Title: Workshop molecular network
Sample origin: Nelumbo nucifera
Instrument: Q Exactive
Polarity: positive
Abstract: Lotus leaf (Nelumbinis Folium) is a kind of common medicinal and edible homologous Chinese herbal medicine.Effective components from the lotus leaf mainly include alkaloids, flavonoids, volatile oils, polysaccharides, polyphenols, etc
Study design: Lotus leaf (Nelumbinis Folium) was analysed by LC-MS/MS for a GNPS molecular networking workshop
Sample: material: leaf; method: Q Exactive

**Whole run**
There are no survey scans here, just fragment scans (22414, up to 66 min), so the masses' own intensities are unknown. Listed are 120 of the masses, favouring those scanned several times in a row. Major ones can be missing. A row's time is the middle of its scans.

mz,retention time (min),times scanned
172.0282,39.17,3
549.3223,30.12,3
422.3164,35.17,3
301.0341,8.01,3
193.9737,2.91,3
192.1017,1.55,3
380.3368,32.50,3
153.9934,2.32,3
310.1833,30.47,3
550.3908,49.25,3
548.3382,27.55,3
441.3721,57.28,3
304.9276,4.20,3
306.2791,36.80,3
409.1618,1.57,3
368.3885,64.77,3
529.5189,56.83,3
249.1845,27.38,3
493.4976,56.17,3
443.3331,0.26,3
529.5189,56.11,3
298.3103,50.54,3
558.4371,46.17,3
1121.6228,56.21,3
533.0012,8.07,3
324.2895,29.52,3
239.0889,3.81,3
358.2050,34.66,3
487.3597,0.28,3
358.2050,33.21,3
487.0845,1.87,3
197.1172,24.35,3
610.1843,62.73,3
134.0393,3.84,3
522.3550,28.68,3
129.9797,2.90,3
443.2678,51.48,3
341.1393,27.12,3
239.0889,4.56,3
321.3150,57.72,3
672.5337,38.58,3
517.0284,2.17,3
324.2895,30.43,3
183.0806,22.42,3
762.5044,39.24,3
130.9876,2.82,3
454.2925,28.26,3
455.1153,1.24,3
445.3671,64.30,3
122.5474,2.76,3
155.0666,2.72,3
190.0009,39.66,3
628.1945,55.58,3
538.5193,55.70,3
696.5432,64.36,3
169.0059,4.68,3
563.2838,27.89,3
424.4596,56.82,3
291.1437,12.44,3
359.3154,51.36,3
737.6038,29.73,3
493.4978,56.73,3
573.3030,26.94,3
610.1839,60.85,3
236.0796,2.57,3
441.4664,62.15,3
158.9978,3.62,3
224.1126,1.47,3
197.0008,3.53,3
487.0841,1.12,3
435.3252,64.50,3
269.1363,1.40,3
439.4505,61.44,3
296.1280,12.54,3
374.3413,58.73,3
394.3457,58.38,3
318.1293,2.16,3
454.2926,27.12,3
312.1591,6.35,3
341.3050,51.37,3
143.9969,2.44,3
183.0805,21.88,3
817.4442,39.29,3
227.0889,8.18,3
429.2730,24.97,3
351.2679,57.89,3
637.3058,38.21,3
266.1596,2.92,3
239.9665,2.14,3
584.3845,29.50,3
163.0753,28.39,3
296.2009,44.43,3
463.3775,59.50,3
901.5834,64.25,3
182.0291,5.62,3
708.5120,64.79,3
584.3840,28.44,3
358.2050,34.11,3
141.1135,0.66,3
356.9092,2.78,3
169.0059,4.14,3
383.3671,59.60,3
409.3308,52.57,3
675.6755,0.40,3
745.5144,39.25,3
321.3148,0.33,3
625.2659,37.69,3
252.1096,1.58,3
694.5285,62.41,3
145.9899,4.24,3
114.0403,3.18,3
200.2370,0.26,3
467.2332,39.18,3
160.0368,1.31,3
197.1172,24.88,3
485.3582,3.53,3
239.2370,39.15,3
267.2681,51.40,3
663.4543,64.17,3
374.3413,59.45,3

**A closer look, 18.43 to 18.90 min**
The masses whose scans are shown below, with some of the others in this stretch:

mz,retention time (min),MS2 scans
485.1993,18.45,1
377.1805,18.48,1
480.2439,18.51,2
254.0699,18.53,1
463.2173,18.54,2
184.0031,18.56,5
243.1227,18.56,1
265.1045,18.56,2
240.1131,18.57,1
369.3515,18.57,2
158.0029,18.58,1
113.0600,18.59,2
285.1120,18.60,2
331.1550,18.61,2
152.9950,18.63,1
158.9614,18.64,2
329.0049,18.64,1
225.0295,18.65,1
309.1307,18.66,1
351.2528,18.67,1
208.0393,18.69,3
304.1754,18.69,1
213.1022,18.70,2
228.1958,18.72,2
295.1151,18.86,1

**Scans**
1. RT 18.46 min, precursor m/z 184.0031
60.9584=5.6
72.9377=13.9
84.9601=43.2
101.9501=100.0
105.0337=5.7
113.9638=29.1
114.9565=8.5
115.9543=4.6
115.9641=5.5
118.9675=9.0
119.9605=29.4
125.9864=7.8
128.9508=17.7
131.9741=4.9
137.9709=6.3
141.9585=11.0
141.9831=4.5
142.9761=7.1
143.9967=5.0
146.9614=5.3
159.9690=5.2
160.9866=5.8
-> Reads as inorganic or metal-containing ion. (p = 0.80)

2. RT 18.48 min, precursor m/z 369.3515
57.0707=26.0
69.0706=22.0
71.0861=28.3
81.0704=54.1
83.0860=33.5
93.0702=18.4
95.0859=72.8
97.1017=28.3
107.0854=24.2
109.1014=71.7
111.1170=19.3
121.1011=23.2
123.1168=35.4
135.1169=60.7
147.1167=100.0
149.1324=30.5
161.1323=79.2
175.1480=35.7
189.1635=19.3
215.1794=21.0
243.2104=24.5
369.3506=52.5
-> Ion formula C27H45+; adduct and structure open. (p = 1.00).
Peaks: 57.0707 C4H9+ | 69.0706 C5H9+ | 71.0861 C5H11+ | 81.0704 C6H9+ | 83.0860 C6H11+ | 93.0702 C7H9+ | 95.0859 C7H11+ | 97.1017 C7H13+ | 107.0854 C8H11+ | 109.1014 C8H13+ | 111.1170 C8H15+ | 121.1011 C9H13+ | 123.1168 C9H15+ | 135.1169 C10H15+ | 147.1167 C11H15+ | 149.1324 C11H17+ | 161.1323 C12H17+ | 175.1480 C13H19+ (C14H26 lost) | 189.1635 C14H21+ (C13H24 lost) | 215.1794 C16H23+ (C11H22 lost) | 243.2104 C18H27+ (C9H18 lost) | 369.3506 C27H45+ precursor

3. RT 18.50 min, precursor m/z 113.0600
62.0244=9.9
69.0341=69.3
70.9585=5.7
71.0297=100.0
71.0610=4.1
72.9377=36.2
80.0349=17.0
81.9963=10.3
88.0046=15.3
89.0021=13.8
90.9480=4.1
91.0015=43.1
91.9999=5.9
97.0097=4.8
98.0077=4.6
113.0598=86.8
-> Tentative composition C6H9O2+. The call may need more than this one scan. Some main peaks are unassigned, so the spectrum may be mixed.

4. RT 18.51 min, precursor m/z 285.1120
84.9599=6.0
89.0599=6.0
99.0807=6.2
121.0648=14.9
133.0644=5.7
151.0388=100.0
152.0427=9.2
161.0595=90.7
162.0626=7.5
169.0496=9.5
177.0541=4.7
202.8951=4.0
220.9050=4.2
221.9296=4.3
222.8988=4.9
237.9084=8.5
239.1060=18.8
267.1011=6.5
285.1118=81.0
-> Likely formula C17H16O4 ([M+H]+, ion C17H17O4+). (p = 0.98).
Peaks: 99.0807 C6H11O+ (C11H6O3 lost) | 121.0648 C8H9O+ (C9H8O3 lost) | 133.0644 C9H9O+ (C8H8O3 lost) | 151.0388 C8H7O3+ (C9H10O lost) | 161.0595 C10H9O2+ (C7H8O2 lost) | 169.0496 C8H9O4+ (C9H8 lost) | 177.0541 C10H9O3+ (C7H8O lost) | 239.1060 C16H15O2+ (CH2O2 lost) | 267.1011 C17H15O3+ (H2O lost) | 285.1118 C17H17O4+ precursor
Candidates for C17H16O4 [M+H]+, with the chance of each: 0.06 Isoliquiritigenin 4,4'-dimethyl ether, COc1ccc(C=CC(=O)c2ccc(OC)cc2O)cc1 | 0.04 COc1ccc(C2CC(=O)c3ccc(OC)cc3O2)cc1 | 0.90 none of these

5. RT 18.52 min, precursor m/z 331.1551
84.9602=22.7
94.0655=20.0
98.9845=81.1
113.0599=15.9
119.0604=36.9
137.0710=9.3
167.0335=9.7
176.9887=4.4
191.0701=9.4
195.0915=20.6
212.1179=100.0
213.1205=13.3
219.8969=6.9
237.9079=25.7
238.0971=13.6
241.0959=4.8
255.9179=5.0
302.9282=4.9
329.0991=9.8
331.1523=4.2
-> Tentative composition C20H19N4O+. (p = 0.69). Likely class: Benzene and substituted derivatives.
Peaks: 94.0655 C6H8N+ | 119.0604 C7H7N2+ | 137.0710 C7H9N2O+ (C13H10N2 lost) | 195.0915 C13H11N2+ (C7H8N2O lost) | 212.1179 C13H14N3+ (C7H5NO lost) | 238.0971 C14H12N3O+ (C6H7N lost) | 331.1523 C20H19N4O+ precursor
Candidates for C20H18N4O [M+H]+, with the chance of each: 0.33 1-(N,N'-diphenylcarbamimidoyl)-3-phenylurea, O=C(NC(=Nc1ccccc1)Nc1ccccc1)Nc1ccccc1 | 0.67 none of these

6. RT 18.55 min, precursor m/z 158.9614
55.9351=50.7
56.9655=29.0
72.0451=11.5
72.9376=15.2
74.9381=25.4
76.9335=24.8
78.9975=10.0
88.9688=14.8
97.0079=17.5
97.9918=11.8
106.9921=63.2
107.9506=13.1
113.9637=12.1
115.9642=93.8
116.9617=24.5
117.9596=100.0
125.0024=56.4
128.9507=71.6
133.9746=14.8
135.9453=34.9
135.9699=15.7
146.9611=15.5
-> Reads as salt cluster ion. (p = 0.80)

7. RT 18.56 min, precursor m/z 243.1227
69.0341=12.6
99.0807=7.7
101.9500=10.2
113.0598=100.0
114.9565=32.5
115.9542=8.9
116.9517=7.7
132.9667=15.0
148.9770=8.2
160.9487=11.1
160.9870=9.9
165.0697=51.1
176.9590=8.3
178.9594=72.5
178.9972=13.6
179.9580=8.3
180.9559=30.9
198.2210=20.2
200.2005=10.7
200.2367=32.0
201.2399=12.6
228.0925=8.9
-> Fragments with one fitting formula: 113.0598 C6H9O2+, 99.0807 C6H11O+.

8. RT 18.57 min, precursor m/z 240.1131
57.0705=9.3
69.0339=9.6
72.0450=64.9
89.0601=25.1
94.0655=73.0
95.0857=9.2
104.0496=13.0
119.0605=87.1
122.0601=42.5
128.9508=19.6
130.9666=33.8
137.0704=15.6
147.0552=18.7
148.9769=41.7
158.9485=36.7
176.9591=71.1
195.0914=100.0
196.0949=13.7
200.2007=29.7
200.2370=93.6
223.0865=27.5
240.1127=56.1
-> Likely formula C14H13N3O ([M+H]+, ion C14H14N3O+). (p = 0.93).
Peaks: 57.0705 C4H9+ (C10H5N3O lost) | 69.0339 C4H5O+ (C10H9N3 lost) | 72.0450 C3H6NO+ (C11H8N2 lost) | 94.0655 C6H8N+ (C8H6N2O lost) | 104.0496 C7H6N+ (C7H8N2O lost) | 119.0605 C7H7N2+ (C7H7NO lost) | 122.0601 C7H8NO+ (C7H6N2 lost) | 137.0704 C7H9N2O+ (C7H5N lost) | 147.0552 C8H7N2O+ (C6H7N lost) | 195.0914 C13H11N2+ (CH3NO lost) | 223.0865 C14H11N2O+ (NH3 lost) | 240.1127 C14H14N3O+ precursor

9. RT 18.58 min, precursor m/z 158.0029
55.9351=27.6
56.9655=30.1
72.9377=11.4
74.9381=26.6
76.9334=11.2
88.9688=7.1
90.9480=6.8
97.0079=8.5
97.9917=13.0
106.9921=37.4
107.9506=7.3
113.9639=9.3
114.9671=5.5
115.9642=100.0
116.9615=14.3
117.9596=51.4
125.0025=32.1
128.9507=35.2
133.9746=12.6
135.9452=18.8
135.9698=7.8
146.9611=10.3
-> Reads as inorganic or metal-containing ion. (p = 0.80)

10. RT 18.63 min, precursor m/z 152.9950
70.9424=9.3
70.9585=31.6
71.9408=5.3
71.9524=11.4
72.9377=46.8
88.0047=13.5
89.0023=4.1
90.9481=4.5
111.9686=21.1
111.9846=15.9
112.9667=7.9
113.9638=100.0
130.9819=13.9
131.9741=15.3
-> Reads as inorganic or metal-containing ion. (p = 0.80)

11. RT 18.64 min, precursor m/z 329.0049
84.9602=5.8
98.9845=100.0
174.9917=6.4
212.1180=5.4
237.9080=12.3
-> Tentative formulas, best first: C12H10O9P+, score 0.28.

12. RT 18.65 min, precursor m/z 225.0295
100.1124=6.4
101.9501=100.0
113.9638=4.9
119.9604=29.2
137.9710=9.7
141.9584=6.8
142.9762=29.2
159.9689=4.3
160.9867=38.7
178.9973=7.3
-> Reads as inorganic or metal-containing ion. (p = 0.80)

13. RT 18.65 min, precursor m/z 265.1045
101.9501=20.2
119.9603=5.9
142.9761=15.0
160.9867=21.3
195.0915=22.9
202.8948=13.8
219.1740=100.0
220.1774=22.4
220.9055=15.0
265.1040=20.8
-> Tentative composition C12H18NaO5+. This ion alone may not settle the call. Some main peaks are unassigned, so the spectrum may be mixed.

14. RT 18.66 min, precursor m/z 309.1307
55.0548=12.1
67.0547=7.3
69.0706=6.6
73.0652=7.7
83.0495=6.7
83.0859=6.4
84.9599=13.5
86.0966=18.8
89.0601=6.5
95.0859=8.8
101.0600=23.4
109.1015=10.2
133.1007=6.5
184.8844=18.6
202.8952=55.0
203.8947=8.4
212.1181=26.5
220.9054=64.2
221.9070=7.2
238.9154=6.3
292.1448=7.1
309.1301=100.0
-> Fragments with one fitting formula: 109.1015 C8H13+, 101.0600 C5H9O2+, 95.0859 C7H11+, 89.0601 C4H9O2+, 86.0966 C5H12N+, 83.0859 C6H11+, 83.0495 C5H7O+, 73.0652 C4H9O+, 67.0547 C5H7+, 55.0548 C4H7+.

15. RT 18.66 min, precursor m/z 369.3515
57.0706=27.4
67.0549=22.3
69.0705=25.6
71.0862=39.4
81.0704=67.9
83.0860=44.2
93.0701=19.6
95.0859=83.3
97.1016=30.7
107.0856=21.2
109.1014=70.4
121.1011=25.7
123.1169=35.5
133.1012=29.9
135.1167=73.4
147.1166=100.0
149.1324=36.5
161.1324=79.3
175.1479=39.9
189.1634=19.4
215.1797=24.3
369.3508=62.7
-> Ion formula C27H45+; adduct and structure open. (p = 1.00). Likely class: Steroids and steroid derivatives.
Peaks: 57.0706 C4H9+ | 67.0549 C5H7+ | 69.0705 C5H9+ | 71.0862 C5H11+ | 81.0704 C6H9+ | 83.0860 C6H11+ | 93.0701 C7H9+ | 95.0859 C7H11+ | 97.1016 C7H13+ | 107.0856 C8H11+ | 109.1014 C8H13+ | 121.1011 C9H13+ | 123.1169 C9H15+ | 133.1012 C10H13+ | 135.1167 C10H15+ | 147.1166 C11H15+ | 149.1324 C11H17+ | 161.1324 C12H17+ | 175.1479 C13H19+ (C14H26 lost) | 189.1634 C14H21+ (C13H24 lost) | 215.1797 C16H23+ (C11H22 lost) | 369.3508 C27H45+ precursor

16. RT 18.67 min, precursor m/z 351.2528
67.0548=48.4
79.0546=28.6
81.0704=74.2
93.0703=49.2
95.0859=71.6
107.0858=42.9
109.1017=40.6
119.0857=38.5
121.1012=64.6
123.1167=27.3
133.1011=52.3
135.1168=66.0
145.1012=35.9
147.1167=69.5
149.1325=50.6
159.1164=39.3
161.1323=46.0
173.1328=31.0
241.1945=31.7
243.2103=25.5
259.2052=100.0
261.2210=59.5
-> Ion formula C21H35O4+; adduct and structure open. (p = 1.00).
Peaks: 67.0548 C5H7+ | 79.0546 C6H7+ | 81.0704 C6H9+ | 93.0703 C7H9+ | 95.0859 C7H11+ | 107.0858 C8H11+ | 109.1017 C8H13+ | 119.0857 C9H11+ | 121.1012 C9H13+ | 123.1167 C9H15+ | 133.1011 C10H13+ | 135.1168 C10H15+ | 145.1012 C11H13+ | 147.1167 C11H15+ | 149.1325 C11H17+ | 159.1164 C12H15+ (C9H20O4 lost) | 161.1323 C12H17+ (C9H18O4 lost) | 173.1328 C13H17+ (C8H18O4 lost) | 241.1945 C18H25+ | 243.2103 C18H27+ (C3H8O4 lost) | 259.2052 C18H27O+ (C3H8O3 lost) | 261.2210 C18H29O+ (C3H6O3 lost)

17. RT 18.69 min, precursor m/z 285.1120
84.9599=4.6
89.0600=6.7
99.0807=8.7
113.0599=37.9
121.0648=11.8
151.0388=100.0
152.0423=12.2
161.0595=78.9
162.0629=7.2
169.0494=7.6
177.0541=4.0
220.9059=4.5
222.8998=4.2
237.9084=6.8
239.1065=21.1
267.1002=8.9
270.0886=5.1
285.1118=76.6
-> Likely formula C17H16O4 ([M+H]+, ion C17H17O4+). (p = 0.97).
Peaks: 99.0807 C6H11O+ (C11H6O3 lost) | 113.0599 C6H9O2+ (C11H8O2 lost) | 121.0648 C8H9O+ (C9H8O3 lost) | 151.0388 C8H7O3+ (C9H10O lost) | 161.0595 C10H9O2+ (C7H8O2 lost) | 169.0494 C8H9O4+ (C9H8 lost) | 177.0541 C10H9O3+ (C7H8O lost) | 239.1065 C16H15O2+ (CH2O2 lost) | 285.1118 C17H17O4+ precursor
Candidates for C17H16O4 [M+H]+, with the chance of each: 0.06 Isoliquiritigenin 4,4'-dimethyl ether, COc1ccc(C=CC(=O)c2ccc(OC)cc2O)cc1 | 0.04 COc1ccc(C2CC(=O)c3ccc(OC)cc3O2)cc1 | 0.90 none of these

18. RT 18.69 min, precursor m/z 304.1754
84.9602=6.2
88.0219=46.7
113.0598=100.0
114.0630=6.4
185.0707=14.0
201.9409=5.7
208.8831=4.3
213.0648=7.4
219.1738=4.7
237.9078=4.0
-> Tentative composition C14H26NO6+. (p = 0.86). Likely class: Carboxylic acids and derivatives.
Peaks: 113.0598 C6H9O2+ (C8H17NO4 lost)

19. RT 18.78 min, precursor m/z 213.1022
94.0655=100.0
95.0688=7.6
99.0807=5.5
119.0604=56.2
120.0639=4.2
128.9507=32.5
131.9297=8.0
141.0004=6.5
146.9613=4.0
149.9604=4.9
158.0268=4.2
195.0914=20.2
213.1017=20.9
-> [M+H]+ of C13H12N2O, probably 1,3-Diphenylurea, O=C(Nc1ccccc1)Nc1ccccc1. (p = 0.73). Likely class: Benzene and substituted derivatives.
Peaks: 94.0655 C6H8N+ (piece *Nc1ccccc1) | 119.0604 C7H7N2+ (C6H6O lost) | 195.0914 C13H11N2+ (H2O lost) | 213.1017 C13H13N2O+ precursor
Candidates for C13H12N2O [M+H]+, with the chance of each: 0.73 1,3-Diphenylurea, O=C(Nc1ccccc1)Nc1ccccc1 | 0.27 none of these

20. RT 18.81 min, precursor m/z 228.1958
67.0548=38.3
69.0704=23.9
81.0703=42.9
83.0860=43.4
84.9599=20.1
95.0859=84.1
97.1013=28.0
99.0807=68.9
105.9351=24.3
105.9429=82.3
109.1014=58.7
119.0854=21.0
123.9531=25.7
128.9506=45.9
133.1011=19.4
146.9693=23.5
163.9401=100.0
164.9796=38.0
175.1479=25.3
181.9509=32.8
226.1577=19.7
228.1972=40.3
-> Ion formula C13H26NO2+; adduct and structure open. (p = 0.99).
Peaks: 67.0548 C5H7+ (C8H19NO2 lost) | 69.0704 C5H9+ (C8H17NO2 lost) | 81.0703 C6H9+ (C7H17NO2 lost) | 83.0860 C6H11+ (C7H15NO2 lost) | 95.0859 C7H11+ (C6H15NO2 lost) | 97.1013 C7H13+ (C6H13NO2 lost) | 99.0807 C6H11O+ (C7H15NO lost) | 109.1014 C8H13+ (C5H13NO2 lost) | 119.0854 C9H11+ | 133.1011 C10H13+ | 175.1479 C13H19+ (2 H2O + NH3 lost) | 228.1972 C13H26NO2+ precursor

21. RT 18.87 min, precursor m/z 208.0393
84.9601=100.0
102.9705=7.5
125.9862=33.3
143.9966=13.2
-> Reads as calcium adduct ion (CaC7H10N3O2+). (p = 0.80)

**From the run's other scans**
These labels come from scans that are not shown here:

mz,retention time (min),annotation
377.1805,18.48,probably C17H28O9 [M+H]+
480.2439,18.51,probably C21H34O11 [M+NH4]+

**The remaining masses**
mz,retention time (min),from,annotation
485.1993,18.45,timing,probably [M+Na]+ of the molecule that gives 480.2439 (C21H34O11)
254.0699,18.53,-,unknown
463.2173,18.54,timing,probably [M+H]+ of the molecule that gives 480.2439 (C21H34O11)
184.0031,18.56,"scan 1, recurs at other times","probably an inorganic or metal-containing ion (perhaps background, or a peak's tail)"
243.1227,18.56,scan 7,unknown
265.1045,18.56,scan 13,tentatively C12H18NaO5+ (the spectrum may be mixed)
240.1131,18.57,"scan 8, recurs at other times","probably C14H13N3O [M+H]+ (perhaps background, or a peak's tail)"
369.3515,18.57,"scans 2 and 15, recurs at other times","C27H45+ (perhaps background, or a peak's tail)"
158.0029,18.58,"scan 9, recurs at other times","probably an inorganic or metal-containing ion (perhaps background, or a peak's tail)"
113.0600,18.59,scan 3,tentatively C6H9O2+ (the spectrum may be mixed)
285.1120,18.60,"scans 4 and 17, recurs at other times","probably C17H16O4 [M+H]+ (perhaps background, or a peak's tail)"
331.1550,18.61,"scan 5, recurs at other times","tentatively C20H19N4O+ (perhaps background, or a peak's tail)"
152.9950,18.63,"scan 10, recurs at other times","probably an inorganic or metal-containing ion (perhaps background, or a peak's tail)"
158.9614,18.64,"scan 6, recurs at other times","probably a salt cluster ion (perhaps background, or a peak's tail)"
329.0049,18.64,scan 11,unknown
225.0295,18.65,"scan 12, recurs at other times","probably an inorganic or metal-containing ion (perhaps background, or a peak's tail)"
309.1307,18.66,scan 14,unknown
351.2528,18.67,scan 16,C21H35O4+
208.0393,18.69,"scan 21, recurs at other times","probably a calcium adduct ion (perhaps background, or a peak's tail)"
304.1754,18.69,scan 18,tentatively C14H26NO6+
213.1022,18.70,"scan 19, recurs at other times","likely 1,3-Diphenylurea, C13H12N2O [M+H]+, usually a lab contaminant (perhaps background, or a peak's tail)"
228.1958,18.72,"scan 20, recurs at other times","C13H26NO2+ (perhaps background, or a peak's tail)"
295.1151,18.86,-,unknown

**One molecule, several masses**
- At 18.51 min, 3 masses probably come from one molecule, C21H34O11: 480.2439 [M+NH4]+, 463.2173 [M+H]+ and 485.1993 [M+Na]+.